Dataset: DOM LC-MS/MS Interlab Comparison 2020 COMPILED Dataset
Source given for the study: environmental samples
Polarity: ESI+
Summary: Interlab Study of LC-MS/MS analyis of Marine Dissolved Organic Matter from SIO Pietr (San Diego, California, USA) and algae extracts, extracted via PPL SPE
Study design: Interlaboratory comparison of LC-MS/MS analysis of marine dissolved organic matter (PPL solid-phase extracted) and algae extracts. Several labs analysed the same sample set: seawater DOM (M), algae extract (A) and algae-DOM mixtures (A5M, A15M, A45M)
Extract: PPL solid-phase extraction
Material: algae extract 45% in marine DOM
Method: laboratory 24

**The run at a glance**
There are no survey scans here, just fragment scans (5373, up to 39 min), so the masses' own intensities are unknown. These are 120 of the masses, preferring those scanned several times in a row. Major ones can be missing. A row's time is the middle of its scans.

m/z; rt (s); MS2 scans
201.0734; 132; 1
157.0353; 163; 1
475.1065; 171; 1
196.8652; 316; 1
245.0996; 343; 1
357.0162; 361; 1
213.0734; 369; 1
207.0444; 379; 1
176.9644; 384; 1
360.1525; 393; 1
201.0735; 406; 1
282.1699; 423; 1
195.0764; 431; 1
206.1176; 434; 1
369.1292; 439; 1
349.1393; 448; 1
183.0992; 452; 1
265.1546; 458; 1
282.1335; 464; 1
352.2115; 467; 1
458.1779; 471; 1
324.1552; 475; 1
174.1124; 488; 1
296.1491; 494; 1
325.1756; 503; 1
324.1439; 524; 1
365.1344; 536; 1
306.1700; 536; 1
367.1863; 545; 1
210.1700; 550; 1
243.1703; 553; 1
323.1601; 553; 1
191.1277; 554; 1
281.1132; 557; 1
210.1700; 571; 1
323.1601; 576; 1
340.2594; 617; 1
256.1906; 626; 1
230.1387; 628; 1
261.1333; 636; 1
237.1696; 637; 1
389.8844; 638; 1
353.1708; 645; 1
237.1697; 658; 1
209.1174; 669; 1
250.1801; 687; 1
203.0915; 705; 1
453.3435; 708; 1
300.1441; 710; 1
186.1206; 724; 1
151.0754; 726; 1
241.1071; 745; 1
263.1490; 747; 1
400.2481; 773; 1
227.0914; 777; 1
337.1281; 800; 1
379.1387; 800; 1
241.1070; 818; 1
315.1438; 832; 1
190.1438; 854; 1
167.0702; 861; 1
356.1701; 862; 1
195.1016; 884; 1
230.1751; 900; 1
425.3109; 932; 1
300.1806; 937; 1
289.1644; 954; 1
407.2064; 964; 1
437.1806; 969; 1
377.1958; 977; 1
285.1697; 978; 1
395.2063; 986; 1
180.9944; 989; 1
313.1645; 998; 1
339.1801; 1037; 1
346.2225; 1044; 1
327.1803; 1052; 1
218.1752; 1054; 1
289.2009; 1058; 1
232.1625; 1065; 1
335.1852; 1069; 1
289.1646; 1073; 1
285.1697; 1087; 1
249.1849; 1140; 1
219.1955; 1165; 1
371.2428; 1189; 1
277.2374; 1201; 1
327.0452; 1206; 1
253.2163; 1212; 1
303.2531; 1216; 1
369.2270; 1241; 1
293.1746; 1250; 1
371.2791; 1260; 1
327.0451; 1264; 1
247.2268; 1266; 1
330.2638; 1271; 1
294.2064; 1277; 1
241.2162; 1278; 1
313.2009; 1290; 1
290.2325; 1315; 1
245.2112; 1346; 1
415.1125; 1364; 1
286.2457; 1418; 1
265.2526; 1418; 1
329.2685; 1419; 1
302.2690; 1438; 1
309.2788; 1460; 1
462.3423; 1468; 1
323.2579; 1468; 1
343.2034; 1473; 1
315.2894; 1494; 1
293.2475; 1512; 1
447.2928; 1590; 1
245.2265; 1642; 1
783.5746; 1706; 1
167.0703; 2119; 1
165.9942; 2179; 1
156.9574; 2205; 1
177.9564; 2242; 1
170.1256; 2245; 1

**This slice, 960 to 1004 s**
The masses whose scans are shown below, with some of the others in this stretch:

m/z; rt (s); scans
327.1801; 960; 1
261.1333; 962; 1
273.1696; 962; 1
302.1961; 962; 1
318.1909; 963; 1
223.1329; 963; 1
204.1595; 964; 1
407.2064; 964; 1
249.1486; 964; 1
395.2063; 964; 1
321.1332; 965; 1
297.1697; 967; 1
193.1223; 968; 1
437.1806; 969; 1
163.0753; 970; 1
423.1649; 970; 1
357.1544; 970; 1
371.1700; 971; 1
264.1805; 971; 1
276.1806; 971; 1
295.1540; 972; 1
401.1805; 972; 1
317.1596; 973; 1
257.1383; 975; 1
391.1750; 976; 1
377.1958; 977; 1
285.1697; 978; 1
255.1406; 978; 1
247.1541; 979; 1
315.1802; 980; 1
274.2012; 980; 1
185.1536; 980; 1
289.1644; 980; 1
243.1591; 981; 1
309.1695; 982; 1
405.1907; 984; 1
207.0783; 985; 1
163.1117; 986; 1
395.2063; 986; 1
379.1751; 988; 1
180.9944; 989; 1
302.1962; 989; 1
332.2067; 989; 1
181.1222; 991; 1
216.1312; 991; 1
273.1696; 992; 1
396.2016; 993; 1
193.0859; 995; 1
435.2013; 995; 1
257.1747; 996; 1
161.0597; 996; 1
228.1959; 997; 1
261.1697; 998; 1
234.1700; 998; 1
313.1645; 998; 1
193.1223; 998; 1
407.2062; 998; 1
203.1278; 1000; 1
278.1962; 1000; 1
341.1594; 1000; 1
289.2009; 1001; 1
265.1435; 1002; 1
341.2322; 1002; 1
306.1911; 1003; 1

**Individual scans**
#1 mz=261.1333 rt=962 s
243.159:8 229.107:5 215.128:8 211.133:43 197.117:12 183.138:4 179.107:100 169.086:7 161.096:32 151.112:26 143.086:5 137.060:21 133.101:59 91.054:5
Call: Ion C12H21O6+, likely [M+H]+ of C12H20O6; structure open.
Fragment ions:
- 91.054 = C7H7+
- 133.101 = C10H13+
- 137.060 = C8H9O2+
- 143.086 = C11H11+
- 151.112 = C10H15O+ (loss of C2H6O5)
- 161.096 = C11H13O+
- 169.086 = C9H13O3+ (loss of C3H8O3)
- 179.107 = C11H15O2+
- 183.138 = C11H19O2+ (loss of CH2O4)
- 197.117 = C11H17O3+ (loss of CH2O2 + H2O)
- 215.128 = C11H19O4+ (loss of CH2O2)
- 229.107 = C11H17O5+ (loss of CH4O)

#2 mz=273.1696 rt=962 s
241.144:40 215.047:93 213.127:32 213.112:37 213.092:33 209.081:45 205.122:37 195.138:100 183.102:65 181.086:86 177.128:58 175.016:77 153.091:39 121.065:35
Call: Ion C14H25O5+, likely [M+H]+ of C14H24O5; structure open.
Fragment ions:
- 121.065 = C8H9O+
- 153.091 = C9H13O2+ (loss of C5H12O3)
- 177.128 = C12H17O+
- 183.102 = C10H15O3+ (loss of C4H10O2)
- 195.138 = C12H19O2+ (loss of C2H6O3)
- 205.122 = C13H17O2+
- 213.112 = C11H17O4+ (loss of C3H8O)
- 241.144 = C13H21O4+ (loss of CH4O)

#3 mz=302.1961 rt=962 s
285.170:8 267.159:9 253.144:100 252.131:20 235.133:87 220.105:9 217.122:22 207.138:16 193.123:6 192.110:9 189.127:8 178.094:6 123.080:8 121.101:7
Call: Ion C15H28NO5+, likely [M+NH4]+ of C15H24O5; structure open.
Fragment ions:
- 121.101 = C9H13+ (loss of C6H15NO5)
- 123.080 = C8H11O+ (loss of C7H17NO4)
- 189.127 = C13H17O+
- 193.123 = C12H17O2+
- 207.138 = C13H19O2+
- 217.122 = C14H17O2+
- 235.133 = C14H19O3+
- 253.144 = C14H21O4+
- 267.159 = C15H23O4+ (loss of H2O + NH3)
- 285.170 = C15H25O5+ (loss of NH3)

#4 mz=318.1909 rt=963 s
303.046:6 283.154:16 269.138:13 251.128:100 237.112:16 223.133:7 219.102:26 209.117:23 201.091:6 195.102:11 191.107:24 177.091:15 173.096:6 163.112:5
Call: Ion C15H28NO6+, likely [M+NH4]+ of C15H24O6; structure open.
Fragment ions:
- 163.112 = C11H15O+
- 173.096 = C12H13O+
- 191.107 = C12H15O2+
- 201.091 = C13H13O2+
- 209.117 = C12H17O3+
- 219.102 = C13H15O3+
- 223.133 = C13H19O3+
- 237.112 = C13H17O4+
- 251.128 = C14H19O4+
- 269.138 = C14H21O5+
- 283.154 = C15H23O5+ (loss of H2O + NH3)

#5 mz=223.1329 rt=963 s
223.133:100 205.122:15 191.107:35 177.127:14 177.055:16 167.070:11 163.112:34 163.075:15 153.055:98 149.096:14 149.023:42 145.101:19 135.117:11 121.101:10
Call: Ion formula C13H19O3+; adduct and structure open.
Fragment ions:
- 121.101 = C9H13+ (loss of C4H6O3)
- 135.117 = C10H15+ (loss of C3H4O3)
- 145.101 = C11H13+ (loss of C2H6O3)
- 149.096 = C10H13O+ (loss of C3H6O2)
- 153.055 = C8H9O3+ (loss of C5H10)
- 163.075 = C10H11O2+ (loss of C3H8O)
- 163.112 = C11H15O+ (loss of C2H4O2)
- 167.070 = C9H11O3+ (loss of C4H8)
- 177.127 = C12H17O+ (loss of CH2O2)
- 191.107 = C12H15O2+ (loss of CH4O)
- 205.122 = C13H17O2+ (loss of H2O)
- 223.133 = precursor

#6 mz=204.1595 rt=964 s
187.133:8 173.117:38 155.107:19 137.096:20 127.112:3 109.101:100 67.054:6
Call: Ion formula C10H22NO3+; adduct and structure open.
Fragment ions:
- 67.054 = C5H7+
- 109.101 = C8H13+
- 137.096 = C9H13O+
- 155.107 = C9H15O2+
- 173.117 = C9H17O3+ (loss of CH5N)
- 187.133 = C10H19O3+ (loss of NH3)

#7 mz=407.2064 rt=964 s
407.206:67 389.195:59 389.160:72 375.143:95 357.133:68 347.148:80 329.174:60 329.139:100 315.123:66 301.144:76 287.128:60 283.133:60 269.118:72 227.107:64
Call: Ion C22H31O7+, likely [M+H]+ of C22H30O7; structure open.
Fragment ions:
- 227.107 = C15H15O2+ (loss of C7H16O5)
- 287.128 = C17H19O4+ (loss of C5H12O3)
- 301.144 = C18H21O4+ (loss of C4H10O3)
- 329.139 = C19H21O5+
- 329.174 = C20H25O4+ (loss of C2H6O3)
- 347.148 = C19H23O6+ (loss of C3H8O)
- 389.195 = C22H29O6+ (loss of H2O)
- 407.206 = precursor

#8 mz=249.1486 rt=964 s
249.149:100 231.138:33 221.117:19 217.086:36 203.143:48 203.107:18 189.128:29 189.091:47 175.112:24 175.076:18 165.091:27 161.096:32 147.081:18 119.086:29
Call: Ion formula C15H21O3+; adduct and structure open.
Fragment ions:
- 119.086 = C9H11+ (loss of C6H10O3)
- 147.081 = C10H11O+ (loss of C5H10O2)
- 161.096 = C11H13O+ (loss of C4H8O2)
- 165.091 = C10H13O2+ (loss of C5H8O)
- 175.076 = C11H11O2+ (loss of C4H10O)
- 175.112 = C12H15O+ (loss of C3H6O2)
- 189.091 = C12H13O2+ (loss of C3H8O)
- 189.128 = C13H17O+ (loss of C2H4O2)
- 203.107 = C13H15O2+ (loss of C2H6O)
- 203.143 = C14H19O+ (loss of CH2O2)
- 221.117 = C13H17O3+ (loss of C2H4)
- 231.138 = C15H19O2+ (loss of H2O)
- 249.149 = precursor

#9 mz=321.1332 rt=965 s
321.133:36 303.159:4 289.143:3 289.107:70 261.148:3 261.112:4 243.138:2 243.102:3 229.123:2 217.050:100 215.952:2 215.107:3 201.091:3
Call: Ion formula C17H21O6+; adduct and structure open.
Fragment ions:
- 217.050 = C12H9O4+ (loss of C5H12O2)
- 289.107 = C16H17O5+ (loss of CH4O)
- 321.133 = precursor

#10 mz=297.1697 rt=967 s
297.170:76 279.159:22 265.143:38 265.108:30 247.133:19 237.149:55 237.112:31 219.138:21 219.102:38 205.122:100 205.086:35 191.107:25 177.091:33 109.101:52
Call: Ion formula C16H25O5+; adduct and structure open.
Fragment ions:
- 109.101 = C8H13+ (loss of C8H12O5)
- 177.091 = C11H13O2+ (loss of C5H12O3)
- 191.107 = C12H15O2+ (loss of C4H10O3)
- 205.122 = C13H17O2+ (loss of C3H8O3)
- 219.102 = C13H15O3+
- 219.138 = C14H19O2+ (loss of C2H6O3)
- 237.112 = C13H17O4+ (loss of C3H8O)
- 237.149 = C14H21O3+ (loss of C2H4O2)
- 247.133 = C15H19O3+
- 265.143 = C15H21O4+ (loss of CH4O)
- 279.159 = C16H23O4+ (loss of H2O)
- 297.170 = precursor

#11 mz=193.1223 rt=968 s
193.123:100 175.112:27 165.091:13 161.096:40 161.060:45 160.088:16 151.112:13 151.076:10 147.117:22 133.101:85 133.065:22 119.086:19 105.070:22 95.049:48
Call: Ion formula C12H17O2+; adduct and structure open.
Fragment ions:
- 95.049 = C6H7O+ (loss of C6H10O)
- 105.070 = C8H9+ (loss of C4H8O2)
- 119.086 = C9H11+ (loss of C3H6O2)
- 133.065 = C9H9O+ (loss of C3H8O)
- 133.101 = C10H13+ (loss of C2H4O2)
- 147.117 = C11H15+ (loss of CH2O2)
- 151.076 = C9H11O2+ (loss of C3H6)
- 151.112 = C10H15O+ (loss of C2H2O)
- 160.088 = C11H12O+•
- 161.096 = C11H13O+ (loss of CH4O)
- 165.091 = C10H13O2+ (loss of C2H4)
- 175.112 = C12H15O+ (loss of H2O)
- 193.123 = precursor

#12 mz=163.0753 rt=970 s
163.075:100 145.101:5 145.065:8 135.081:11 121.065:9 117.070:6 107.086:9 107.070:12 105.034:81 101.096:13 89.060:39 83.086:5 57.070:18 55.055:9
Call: Ion formula C10H11O2+; adduct and structure open. This scan alone may not settle the call.
Fragment ions:
- 55.055 = C4H7+ (loss of C6H4O2)
- 105.034 = C7H5O+ (loss of C3H6O)
- 107.086 = C8H11+ (loss of C2O2)
- 117.070 = C9H9+ (loss of CH2O2)
- 121.065 = C8H9O+ (loss of C2H2O)
- 135.081 = C9H11O+ (loss of CO)
- 145.065 = C10H9O+ (loss of H2O)
- 163.075 = precursor

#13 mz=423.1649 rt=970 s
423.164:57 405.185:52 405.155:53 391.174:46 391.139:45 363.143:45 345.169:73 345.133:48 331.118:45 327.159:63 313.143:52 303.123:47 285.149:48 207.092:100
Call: Ion formula C21H27O9+; adduct and structure open.
Fragment ions:
- 285.149 = C18H21O3+ (loss of C3H6O6)
- 303.123 = C17H19O5+ (loss of C4H8O4)
- 313.143 = C19H21O4+ (loss of C2H6O5)
- 327.159 = C20H23O4+ (loss of CH4O5)
- 331.118 = C18H19O6+ (loss of C3H8O3)
- 345.133 = C19H21O6+ (loss of C2H6O3)
- 345.169 = C20H25O5+ (loss of CH2O4)
- 391.139 = C20H23O8+ (loss of CH4O)
- 405.155 = C21H25O8+ (loss of H2O)
- 423.164 = precursor

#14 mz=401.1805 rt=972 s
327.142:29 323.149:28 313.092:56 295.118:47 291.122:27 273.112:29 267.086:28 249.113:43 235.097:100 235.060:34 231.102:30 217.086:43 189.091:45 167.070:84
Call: Ion C19H29O9+, likely [M+H]+ of C19H28O9; structure open.
Fragment ions:
- 167.070 = C9H11O3+
- 189.091 = C12H13O2+
- 217.086 = C13H13O3+
- 235.097 = C13H15O4+ (loss of C6H14O5)
- 249.113 = C14H17O4+ (loss of C5H12O5)
- 267.086 = C13H15O6+ (loss of C6H14O3)
- 273.112 = C16H17O4+
- 291.122 = C16H19O5+
- 295.118 = C15H19O6+ (loss of C4H10O3)
- 313.092 = C14H17O8+ (loss of C5H12O)
- 323.149 = C17H23O6+ (loss of C2H6O3)

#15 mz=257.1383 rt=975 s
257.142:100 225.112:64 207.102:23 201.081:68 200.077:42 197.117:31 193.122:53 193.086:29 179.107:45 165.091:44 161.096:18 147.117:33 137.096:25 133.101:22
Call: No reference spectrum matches. No confident formula. Neutral losses: CH4O to 225.112, C2H4O2 to 197.117, CH2O2 + H2O to 193.122. Low-mass fragments fit 165.091 C10H13O2+, 147.117 C11H15+, 137.096 C9H13O+, 133.101 C10H13+.

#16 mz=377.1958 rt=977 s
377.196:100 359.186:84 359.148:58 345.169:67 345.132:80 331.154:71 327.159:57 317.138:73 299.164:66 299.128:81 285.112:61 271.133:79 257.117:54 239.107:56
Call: Ion C21H29O6+, likely [M+H]+ of C21H28O6; structure open.
Fragment ions:
- 257.117 = C16H17O3+ (loss of C5H12O3)
- 271.133 = C17H19O3+ (loss of C4H10O3)
- 299.128 = C18H19O4+
- 299.164 = C19H23O3+ (loss of C2H6O3)
- 317.138 = C18H21O5+ (loss of C3H8O)
- 327.159 = C20H23O4+
- 331.154 = C19H23O5+ (loss of C2H6O)
- 345.169 = C20H25O5+ (loss of CH4O)
- 359.186 = C21H27O5+ (loss of H2O)
- 377.196 = precursor

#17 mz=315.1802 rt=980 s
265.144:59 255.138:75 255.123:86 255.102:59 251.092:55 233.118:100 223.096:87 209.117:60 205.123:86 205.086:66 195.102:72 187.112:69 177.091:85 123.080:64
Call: Best ion formula, uncertain: C16H27O6+.
Fragment ions:
- 123.080 = C8H11O+ (loss of C8H16O5)
- 187.112 = C13H15O+
- 195.102 = C11H15O3+ (loss of C5H12O3)
- 205.123 = C13H17O2+
- 209.117 = C12H17O3+ (loss of C4H10O3)
- 233.118 = C14H17O3+
- 255.123 = C13H19O5+ (loss of C3H8O)
- 265.144 = C15H21O4+

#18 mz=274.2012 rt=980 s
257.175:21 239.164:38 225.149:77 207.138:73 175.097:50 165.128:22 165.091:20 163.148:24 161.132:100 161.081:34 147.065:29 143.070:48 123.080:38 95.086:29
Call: Ion formula C14H28NO4+; adduct and structure open.
Fragment ions:
- 95.086 = C7H11+ (loss of C7H17NO4)
- 123.080 = C8H11O+
- 143.070 = C7H11O3+ (loss of C7H17NO)
- 147.065 = C6H11O4+ (loss of C8H17N)
- 161.081 = C7H13O4+ (loss of C7H15N)
- 161.132 = C12H17+
- 163.148 = C12H19+
- 165.128 = C11H17O+
- 175.097 = C8H15O4+ (loss of C6H13N)
- 207.138 = C13H19O2+
- 225.149 = C13H21O3+
- 239.164 = C14H23O3+ (loss of H2O + NH3)
- 257.175 = C14H25O4+ (loss of NH3)

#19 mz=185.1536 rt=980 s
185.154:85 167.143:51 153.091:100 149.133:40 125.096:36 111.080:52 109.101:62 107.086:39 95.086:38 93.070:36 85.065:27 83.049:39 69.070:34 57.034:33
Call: Ion C11H21O2+, likely [M+H]+ of C11H20O2; structure open.
Fragment ions:
- 57.034 = C3H5O+ (loss of C8H16O)
- 69.070 = C5H9+ (loss of C6H12O2)
- 83.049 = C5H7O+ (loss of C6H14O)
- 85.065 = C5H9O+ (loss of C6H12O)
- 93.070 = C7H9+
- 95.086 = C7H11+ (loss of C4H10O2)
- 107.086 = C8H11+
- 109.101 = C8H13+ (loss of C3H8O2)
- 111.080 = C7H11O+ (loss of C4H10O)
- 125.096 = C8H13O+ (loss of C3H8O)
- 149.133 = C11H17+ (loss of 2 H2O)
- 167.143 = C11H19O+ (loss of H2O)
- 185.154 = precursor

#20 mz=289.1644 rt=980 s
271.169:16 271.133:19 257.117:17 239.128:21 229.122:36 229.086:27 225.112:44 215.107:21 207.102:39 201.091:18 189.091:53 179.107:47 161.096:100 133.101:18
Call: Ion C14H25O6+, likely [M+H]+ of C14H24O6; structure open.
Fragment ions:
- 133.101 = C10H13+
- 161.096 = C11H13O+
- 179.107 = C11H15O2+
- 189.091 = C12H13O2+
- 201.091 = C13H13O2+
- 207.102 = C12H15O3+
- 225.112 = C12H17O4+
- 239.128 = C13H19O4+

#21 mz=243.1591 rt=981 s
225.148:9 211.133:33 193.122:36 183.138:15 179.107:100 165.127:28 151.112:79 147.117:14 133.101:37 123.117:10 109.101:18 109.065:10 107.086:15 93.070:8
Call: Ion formula C13H23O4+; adduct and structure open.
Fragment ions:
- 93.070 = C7H9+ (loss of C6H14O4)
- 107.086 = C8H11+ (loss of C5H12O4)
- 109.065 = C7H9O+ (loss of C6H14O3)
- 109.101 = C8H13+ (loss of C5H10O4)
- 123.117 = C9H15+ (loss of C4H8O4)
- 133.101 = C10H13+
- 147.117 = C11H15+
- 151.112 = C10H15O+ (loss of C3H8O3)
- 165.127 = C11H17O+ (loss of C2H6O3)
- 179.107 = C11H15O2+
- 183.138 = C11H19O2+ (loss of C2H4O2)
- 193.122 = C12H17O2+
- 211.133 = C12H19O3+ (loss of CH4O)
- 225.148 = C13H21O3+ (loss of H2O)

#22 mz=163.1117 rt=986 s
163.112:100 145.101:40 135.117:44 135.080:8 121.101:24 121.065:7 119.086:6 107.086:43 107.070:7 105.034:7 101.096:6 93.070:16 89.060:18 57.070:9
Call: Ion formula C11H15O+; adduct and structure open.
Fragment ions:
- 57.070 = C4H9+ (loss of C7H6O)
- 93.070 = C7H9+ (loss of C4H6O)
- 105.034 = C7H5O+ (loss of C4H10)
- 107.086 = C8H11+ (loss of C3H4O)
- 119.086 = C9H11+ (loss of C2H4O)
- 121.065 = C8H9O+ (loss of C3H6)
- 121.101 = C9H13+ (loss of C2H2O)
- 135.080 = C9H11O+ (loss of C2H4)
- 135.117 = C10H15+ (loss of CO)
- 145.101 = C11H13+ (loss of H2O)
- 163.112 = precursor

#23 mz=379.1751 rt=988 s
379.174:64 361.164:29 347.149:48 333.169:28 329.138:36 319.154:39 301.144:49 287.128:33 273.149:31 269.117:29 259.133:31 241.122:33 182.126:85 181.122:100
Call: Ion C20H27O7+, likely [M+H]+ of C20H26O7; structure open.
Fragment ions:
- 181.122 = C11H17O2+ (loss of C9H10O5)
- 241.122 = C16H17O2+ (loss of C4H10O5)
- 259.133 = C16H19O3+ (loss of C4H8O4)
- 269.117 = C17H17O3+
- 273.149 = C17H21O3+ (loss of C3H6O4)
- 287.128 = C17H19O4+ (loss of C3H8O3)
- 301.144 = C18H21O4+ (loss of C2H6O3)
- 319.154 = C18H23O5+ (loss of C2H4O2)
- 329.138 = C19H21O5+
- 333.169 = C19H25O5+ (loss of CH2O2)
- 347.149 = C19H23O6+ (loss of CH4O)
- 361.164 = C20H25O6+ (loss of H2O)
- 379.174 = precursor

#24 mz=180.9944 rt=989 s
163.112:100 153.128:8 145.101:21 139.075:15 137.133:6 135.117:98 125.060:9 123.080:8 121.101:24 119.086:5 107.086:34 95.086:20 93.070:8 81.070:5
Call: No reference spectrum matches. No confident formula.

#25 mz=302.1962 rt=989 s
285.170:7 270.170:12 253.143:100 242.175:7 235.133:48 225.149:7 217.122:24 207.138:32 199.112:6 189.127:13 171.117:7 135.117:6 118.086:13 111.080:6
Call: Ion formula C15H28NO5+; adduct and structure open.
Fragment ions:
- 111.080 = C7H11O+ (loss of C8H17NO4)
- 135.117 = C10H15+ (loss of C5H13NO5)
- 171.117 = C13H15+
- 189.127 = C13H17O+
- 199.112 = C14H15O+
- 207.138 = C13H19O2+
- 217.122 = C14H17O2+
- 225.149 = C13H21O3+ (loss of C2H7NO2)
- 235.133 = C14H19O3+
- 242.175 = C13H24NO3+ (loss of C2H4O2)
- 253.143 = C14H21O4+
- 270.170 = C14H24NO4+ (loss of CH4O)
- 285.170 = C15H25O5+ (loss of NH3)

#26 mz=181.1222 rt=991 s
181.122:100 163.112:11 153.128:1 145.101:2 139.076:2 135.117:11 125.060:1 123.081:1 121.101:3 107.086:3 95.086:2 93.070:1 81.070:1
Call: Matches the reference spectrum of Dihydroactinidiolide. Formula C11H16O2, ion [M+H]+, structure CC1(C)CCCC2(C)OC(=O)C=C12.
Fragment ions:
- 81.070 = C6H9+ (loss of C5H8O2)
- 93.070 = C7H9+ (loss of C4H8O2)
- 95.086 = C7H11+ (loss of C4H6O2)
- 107.086 = C8H11+ (loss of C3H6O2)
- 121.101 = C9H13+ (loss of C2H4O2)
- 123.081 = C8H11O+ (loss of C3H6O)
- 125.060 = C7H9O2+ (loss of C4H8)
- 135.117 = C10H15+ (loss of CH2O2)
- 139.076 = C8H11O2+ (loss of C3H6)
- 145.101 = C11H13+ (loss of 2 H2O)
- 153.128 = C10H17O+ (loss of CO)
- 163.112 = C11H15O+ (loss of H2O)
- 181.122 = precursor

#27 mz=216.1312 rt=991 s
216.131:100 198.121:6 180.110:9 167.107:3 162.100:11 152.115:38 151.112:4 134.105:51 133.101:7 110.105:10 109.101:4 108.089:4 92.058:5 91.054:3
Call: Ion formula C11H19O4+; adduct and structure open. What was isolated is the M+1 isotope of that ion.

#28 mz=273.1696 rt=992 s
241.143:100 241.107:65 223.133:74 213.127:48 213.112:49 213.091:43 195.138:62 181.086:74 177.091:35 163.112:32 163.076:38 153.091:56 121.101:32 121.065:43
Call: Ion C14H25O5+, likely [M+H]+ of C14H24O5; structure open.
Fragment ions:
- 121.065 = C8H9O+
- 121.101 = C9H13+ (loss of C5H12O5)
- 153.091 = C9H13O2+ (loss of C5H12O3)
- 163.112 = C11H15O+
- 177.091 = C11H13O2+
- 195.138 = C12H19O2+ (loss of C2H6O3)
- 213.112 = C11H17O4+ (loss of C3H8O)
- 223.133 = C13H19O3+
- 241.143 = C13H21O4+ (loss of CH4O)

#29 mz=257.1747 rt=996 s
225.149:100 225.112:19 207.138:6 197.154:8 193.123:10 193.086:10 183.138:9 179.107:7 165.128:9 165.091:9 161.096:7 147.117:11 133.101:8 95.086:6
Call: Ion C14H25O4+, likely [M+H]+ of C14H24O4; structure open.
Fragment ions:
- 95.086 = C7H11+ (loss of C7H14O4)
- 133.101 = C10H13+
- 147.117 = C11H15+
- 161.096 = C11H13O+
- 165.128 = C11H17O+ (loss of C3H8O3)
- 179.107 = C11H15O2+
- 183.138 = C11H19O2+ (loss of C3H6O2)
- 193.123 = C12H17O2+
- 197.154 = C12H21O2+ (loss of C2H4O2)
- 207.138 = C13H19O2+
- 225.149 = C13H21O3+ (loss of CH4O)

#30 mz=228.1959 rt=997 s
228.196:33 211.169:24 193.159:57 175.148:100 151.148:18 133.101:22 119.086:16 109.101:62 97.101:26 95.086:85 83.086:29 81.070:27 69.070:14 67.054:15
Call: Ion formula C13H26NO2+; adduct and structure open.
Fragment ions:
- 67.054 = C5H7+ (loss of C8H19NO2)
- 69.070 = C5H9+ (loss of C8H17NO2)
- 81.070 = C6H9+ (loss of C7H17NO2)
- 83.086 = C6H11+ (loss of C7H15NO2)
- 95.086 = C7H11+ (loss of C6H15NO2)
- 97.101 = C7H13+ (loss of C6H13NO2)
- 109.101 = C8H13+ (loss of C5H13NO2)
- 119.086 = C9H11+
- 133.101 = C10H13+
- 151.148 = C11H19+ (loss of C2H7NO2)
- 175.148 = C13H19+ (loss of 2 H2O + NH3)
- 193.159 = C13H21O+ (loss of H2O + NH3)
- 211.169 = C13H23O2+ (loss of NH3)
- 228.196 = precursor

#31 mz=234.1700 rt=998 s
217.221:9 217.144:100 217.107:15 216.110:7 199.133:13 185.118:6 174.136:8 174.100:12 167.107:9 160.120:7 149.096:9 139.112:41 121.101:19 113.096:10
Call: [M+NH4]+ of C11H20O4; a weak lead is 10-Methoxy-10-oxodecanoic acid, COC(=O)CCCCCCCCC(=O)O or something close to it.
Possible structures for C11H20O4 [M+NH4]+ (probability):
- 10-Methoxy-10-oxodecanoic acid, COC(=O)CCCCCCCCC(=O)O 0.17
- Undecanedioic acid, O=C(O)CCCCCCCCCC(=O)O 0.12
- none of these 0.71
Fragment ions:
- 113.096 = C7H13O+ (loss of C4H11NO3)
- 121.101 = C9H13+
- 139.112 = C9H15O+
- 149.096 = C10H13O+
- 167.107 = C10H15O2+
- 185.118 = C10H17O3+
- 199.133 = C11H19O3+ (loss of H2O + NH3)
- 217.144 = C11H21O4+ (loss of NH3)

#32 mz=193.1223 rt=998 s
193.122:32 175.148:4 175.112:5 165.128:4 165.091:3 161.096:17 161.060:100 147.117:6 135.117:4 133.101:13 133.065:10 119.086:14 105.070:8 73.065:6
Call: Ion formula C12H17O2+; adduct and structure open. Another ion of the same compound would help confirm this. Much of the strong signal is not assigned to this ion.

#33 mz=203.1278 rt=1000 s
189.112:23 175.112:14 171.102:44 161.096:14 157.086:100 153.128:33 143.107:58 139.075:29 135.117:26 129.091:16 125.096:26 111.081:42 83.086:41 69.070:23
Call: Ion C10H19O4+, likely [M+H]+ of C10H18O4; structure open.
Fragment ions:
- 69.070 = C5H9+ (loss of C5H10O4)
- 83.086 = C6H11+ (loss of C4H8O4)
- 111.081 = C7H11O+ (loss of C3H8O3)
- 125.096 = C8H13O+ (loss of C2H6O3)
- 129.091 = C7H13O2+ (loss of C3H6O2)
- 139.075 = C8H11O2+
- 143.107 = C8H15O2+ (loss of C2H4O2)
- 157.086 = C8H13O3+ (loss of C2H6O)
- 171.102 = C9H15O3+ (loss of CH4O)
- 189.112 = C9H17O4+ (loss of CH2)

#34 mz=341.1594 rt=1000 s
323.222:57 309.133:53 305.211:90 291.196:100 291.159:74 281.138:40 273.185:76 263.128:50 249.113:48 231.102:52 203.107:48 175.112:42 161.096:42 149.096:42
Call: Ion C17H25O7+, likely [M+H]+ of C17H24O7; structure open.
Fragment ions:
- 149.096 = C10H13O+ (loss of C7H12O6)
- 161.096 = C11H13O+ (loss of C6H12O6)
- 175.112 = C12H15O+ (loss of C5H10O6)
- 203.107 = C13H15O2+ (loss of C4H10O5)
- 231.102 = C14H15O3+
- 249.113 = C14H17O4+ (loss of C3H8O3)
- 263.128 = C15H19O4+ (loss of C2H6O3)
- 281.138 = C15H21O5+ (loss of C2H4O2)
- 309.133 = C16H21O6+ (loss of CH4O)

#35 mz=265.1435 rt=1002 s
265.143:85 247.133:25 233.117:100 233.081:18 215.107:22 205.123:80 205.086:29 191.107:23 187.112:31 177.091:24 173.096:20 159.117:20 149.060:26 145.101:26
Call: Ion formula C15H21O4+; adduct and structure open.
Fragment ions:
- 145.101 = C11H13+ (loss of C4H8O4)
- 149.060 = C9H9O2+ (loss of C6H12O2)
- 159.117 = C12H15+ (loss of C3H6O4)
- 173.096 = C12H13O+ (loss of C3H8O3)
- 177.091 = C11H13O2+ (loss of C4H8O2)
- 187.112 = C13H15O+ (loss of C2H6O3)
- 191.107 = C12H15O2+ (loss of C3H6O2)
- 205.086 = C12H13O3+ (loss of C3H8O)
- 205.123 = C13H17O2+ (loss of C2H4O2)
- 215.107 = C14H15O2+
- 233.117 = C14H17O3+ (loss of CH4O)
- 247.133 = C15H19O3+ (loss of H2O)
- 265.143 = precursor

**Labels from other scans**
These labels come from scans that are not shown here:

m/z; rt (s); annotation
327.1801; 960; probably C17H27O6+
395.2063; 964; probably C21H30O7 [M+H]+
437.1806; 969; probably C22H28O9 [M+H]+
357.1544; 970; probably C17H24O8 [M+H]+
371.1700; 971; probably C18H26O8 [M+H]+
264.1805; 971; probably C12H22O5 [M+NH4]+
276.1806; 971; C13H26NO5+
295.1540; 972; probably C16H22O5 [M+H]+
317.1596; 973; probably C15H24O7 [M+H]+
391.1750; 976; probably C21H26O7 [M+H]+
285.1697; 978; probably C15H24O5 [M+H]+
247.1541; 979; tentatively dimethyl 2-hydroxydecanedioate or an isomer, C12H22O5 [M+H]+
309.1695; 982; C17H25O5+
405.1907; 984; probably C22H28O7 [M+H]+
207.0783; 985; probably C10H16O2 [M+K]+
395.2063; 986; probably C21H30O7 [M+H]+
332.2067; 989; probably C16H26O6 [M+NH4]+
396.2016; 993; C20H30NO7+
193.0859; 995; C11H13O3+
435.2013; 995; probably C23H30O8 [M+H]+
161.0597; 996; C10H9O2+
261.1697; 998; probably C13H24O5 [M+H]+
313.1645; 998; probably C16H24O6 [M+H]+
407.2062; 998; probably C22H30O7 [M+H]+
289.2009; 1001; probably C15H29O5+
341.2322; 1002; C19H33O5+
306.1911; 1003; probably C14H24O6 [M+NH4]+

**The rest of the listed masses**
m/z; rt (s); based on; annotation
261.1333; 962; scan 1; probably C12H20O6 [M+H]+
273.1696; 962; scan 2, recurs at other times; probably C14H24O5 [M+H]+ (perhaps background, or a peak's tail)
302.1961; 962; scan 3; probably C15H24O5 [M+NH4]+
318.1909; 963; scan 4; probably C15H24O6 [M+NH4]+
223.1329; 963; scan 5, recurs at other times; C13H19O3+ (perhaps background, or a peak's tail)
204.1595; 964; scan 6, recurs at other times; C10H22NO3+ (perhaps background, or a peak's tail)
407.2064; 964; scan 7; probably C22H30O7 [M+H]+
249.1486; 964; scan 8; C15H21O3+
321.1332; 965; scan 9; C17H21O6+
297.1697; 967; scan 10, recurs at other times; C16H25O5+ (perhaps background, or a peak's tail)
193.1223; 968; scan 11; C12H17O2+
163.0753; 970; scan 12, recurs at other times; probably C10H11O2+ (perhaps background, or a peak's tail)
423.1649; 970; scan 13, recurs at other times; C21H27O9+ (perhaps background, or a peak's tail)
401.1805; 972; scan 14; probably C19H28O9 [M+H]+
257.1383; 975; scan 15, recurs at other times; unlabelled (perhaps background, or a peak's tail)
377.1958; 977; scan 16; probably C21H28O6 [M+H]+
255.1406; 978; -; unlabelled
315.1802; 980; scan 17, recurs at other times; tentatively C16H27O6+ (perhaps background, or a peak's tail)
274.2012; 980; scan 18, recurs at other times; C14H28NO4+ (perhaps background, or a peak's tail)
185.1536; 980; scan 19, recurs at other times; probably C11H20O2 [M+H]+ (perhaps background, or a peak's tail)
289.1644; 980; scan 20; probably C14H24O6 [M+H]+
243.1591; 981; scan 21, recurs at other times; C13H23O4+ (perhaps background, or a peak's tail)
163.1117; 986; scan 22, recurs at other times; C11H15O+ (perhaps background, or a peak's tail)
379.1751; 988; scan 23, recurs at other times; probably C20H26O7 [M+H]+ (perhaps background, or a peak's tail)
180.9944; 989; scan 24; unlabelled
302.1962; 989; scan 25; C15H28NO5+
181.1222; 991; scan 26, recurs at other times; putatively Dihydroactinidiolide, C11H16O2 [M+H]+ (perhaps background, or a peak's tail)
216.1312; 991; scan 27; perhaps an isotope peak of C11H19O4+
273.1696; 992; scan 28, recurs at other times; probably C14H24O5 [M+H]+ (perhaps background, or a peak's tail)
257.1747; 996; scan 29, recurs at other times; probably C14H24O4 [M+H]+ (perhaps background, or a peak's tail)
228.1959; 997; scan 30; C13H26NO2+
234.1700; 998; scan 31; tentatively 10-Methoxy-10-oxodecanoic acid or an isomer, C11H20O4 [M+NH4]+, usually a lab contaminant
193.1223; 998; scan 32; probably C12H17O2+ (the spectrum may be mixed)
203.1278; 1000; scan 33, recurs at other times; probably C10H18O4 [M+H]+ (perhaps background, or a peak's tail)
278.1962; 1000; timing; probably [M+NH4]+ of the molecule that gives 261.1697 (C13H24O5)
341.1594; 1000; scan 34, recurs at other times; probably C17H24O7 [M+H]+ (perhaps background, or a peak's tail)
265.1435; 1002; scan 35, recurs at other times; C15H21O4+ (perhaps background, or a peak's tail)

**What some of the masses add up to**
- At 998 s, 2 masses probably come from one molecule, C13H24O5: 261.1697 [M+H]+ and 278.1962 [M+NH4]+.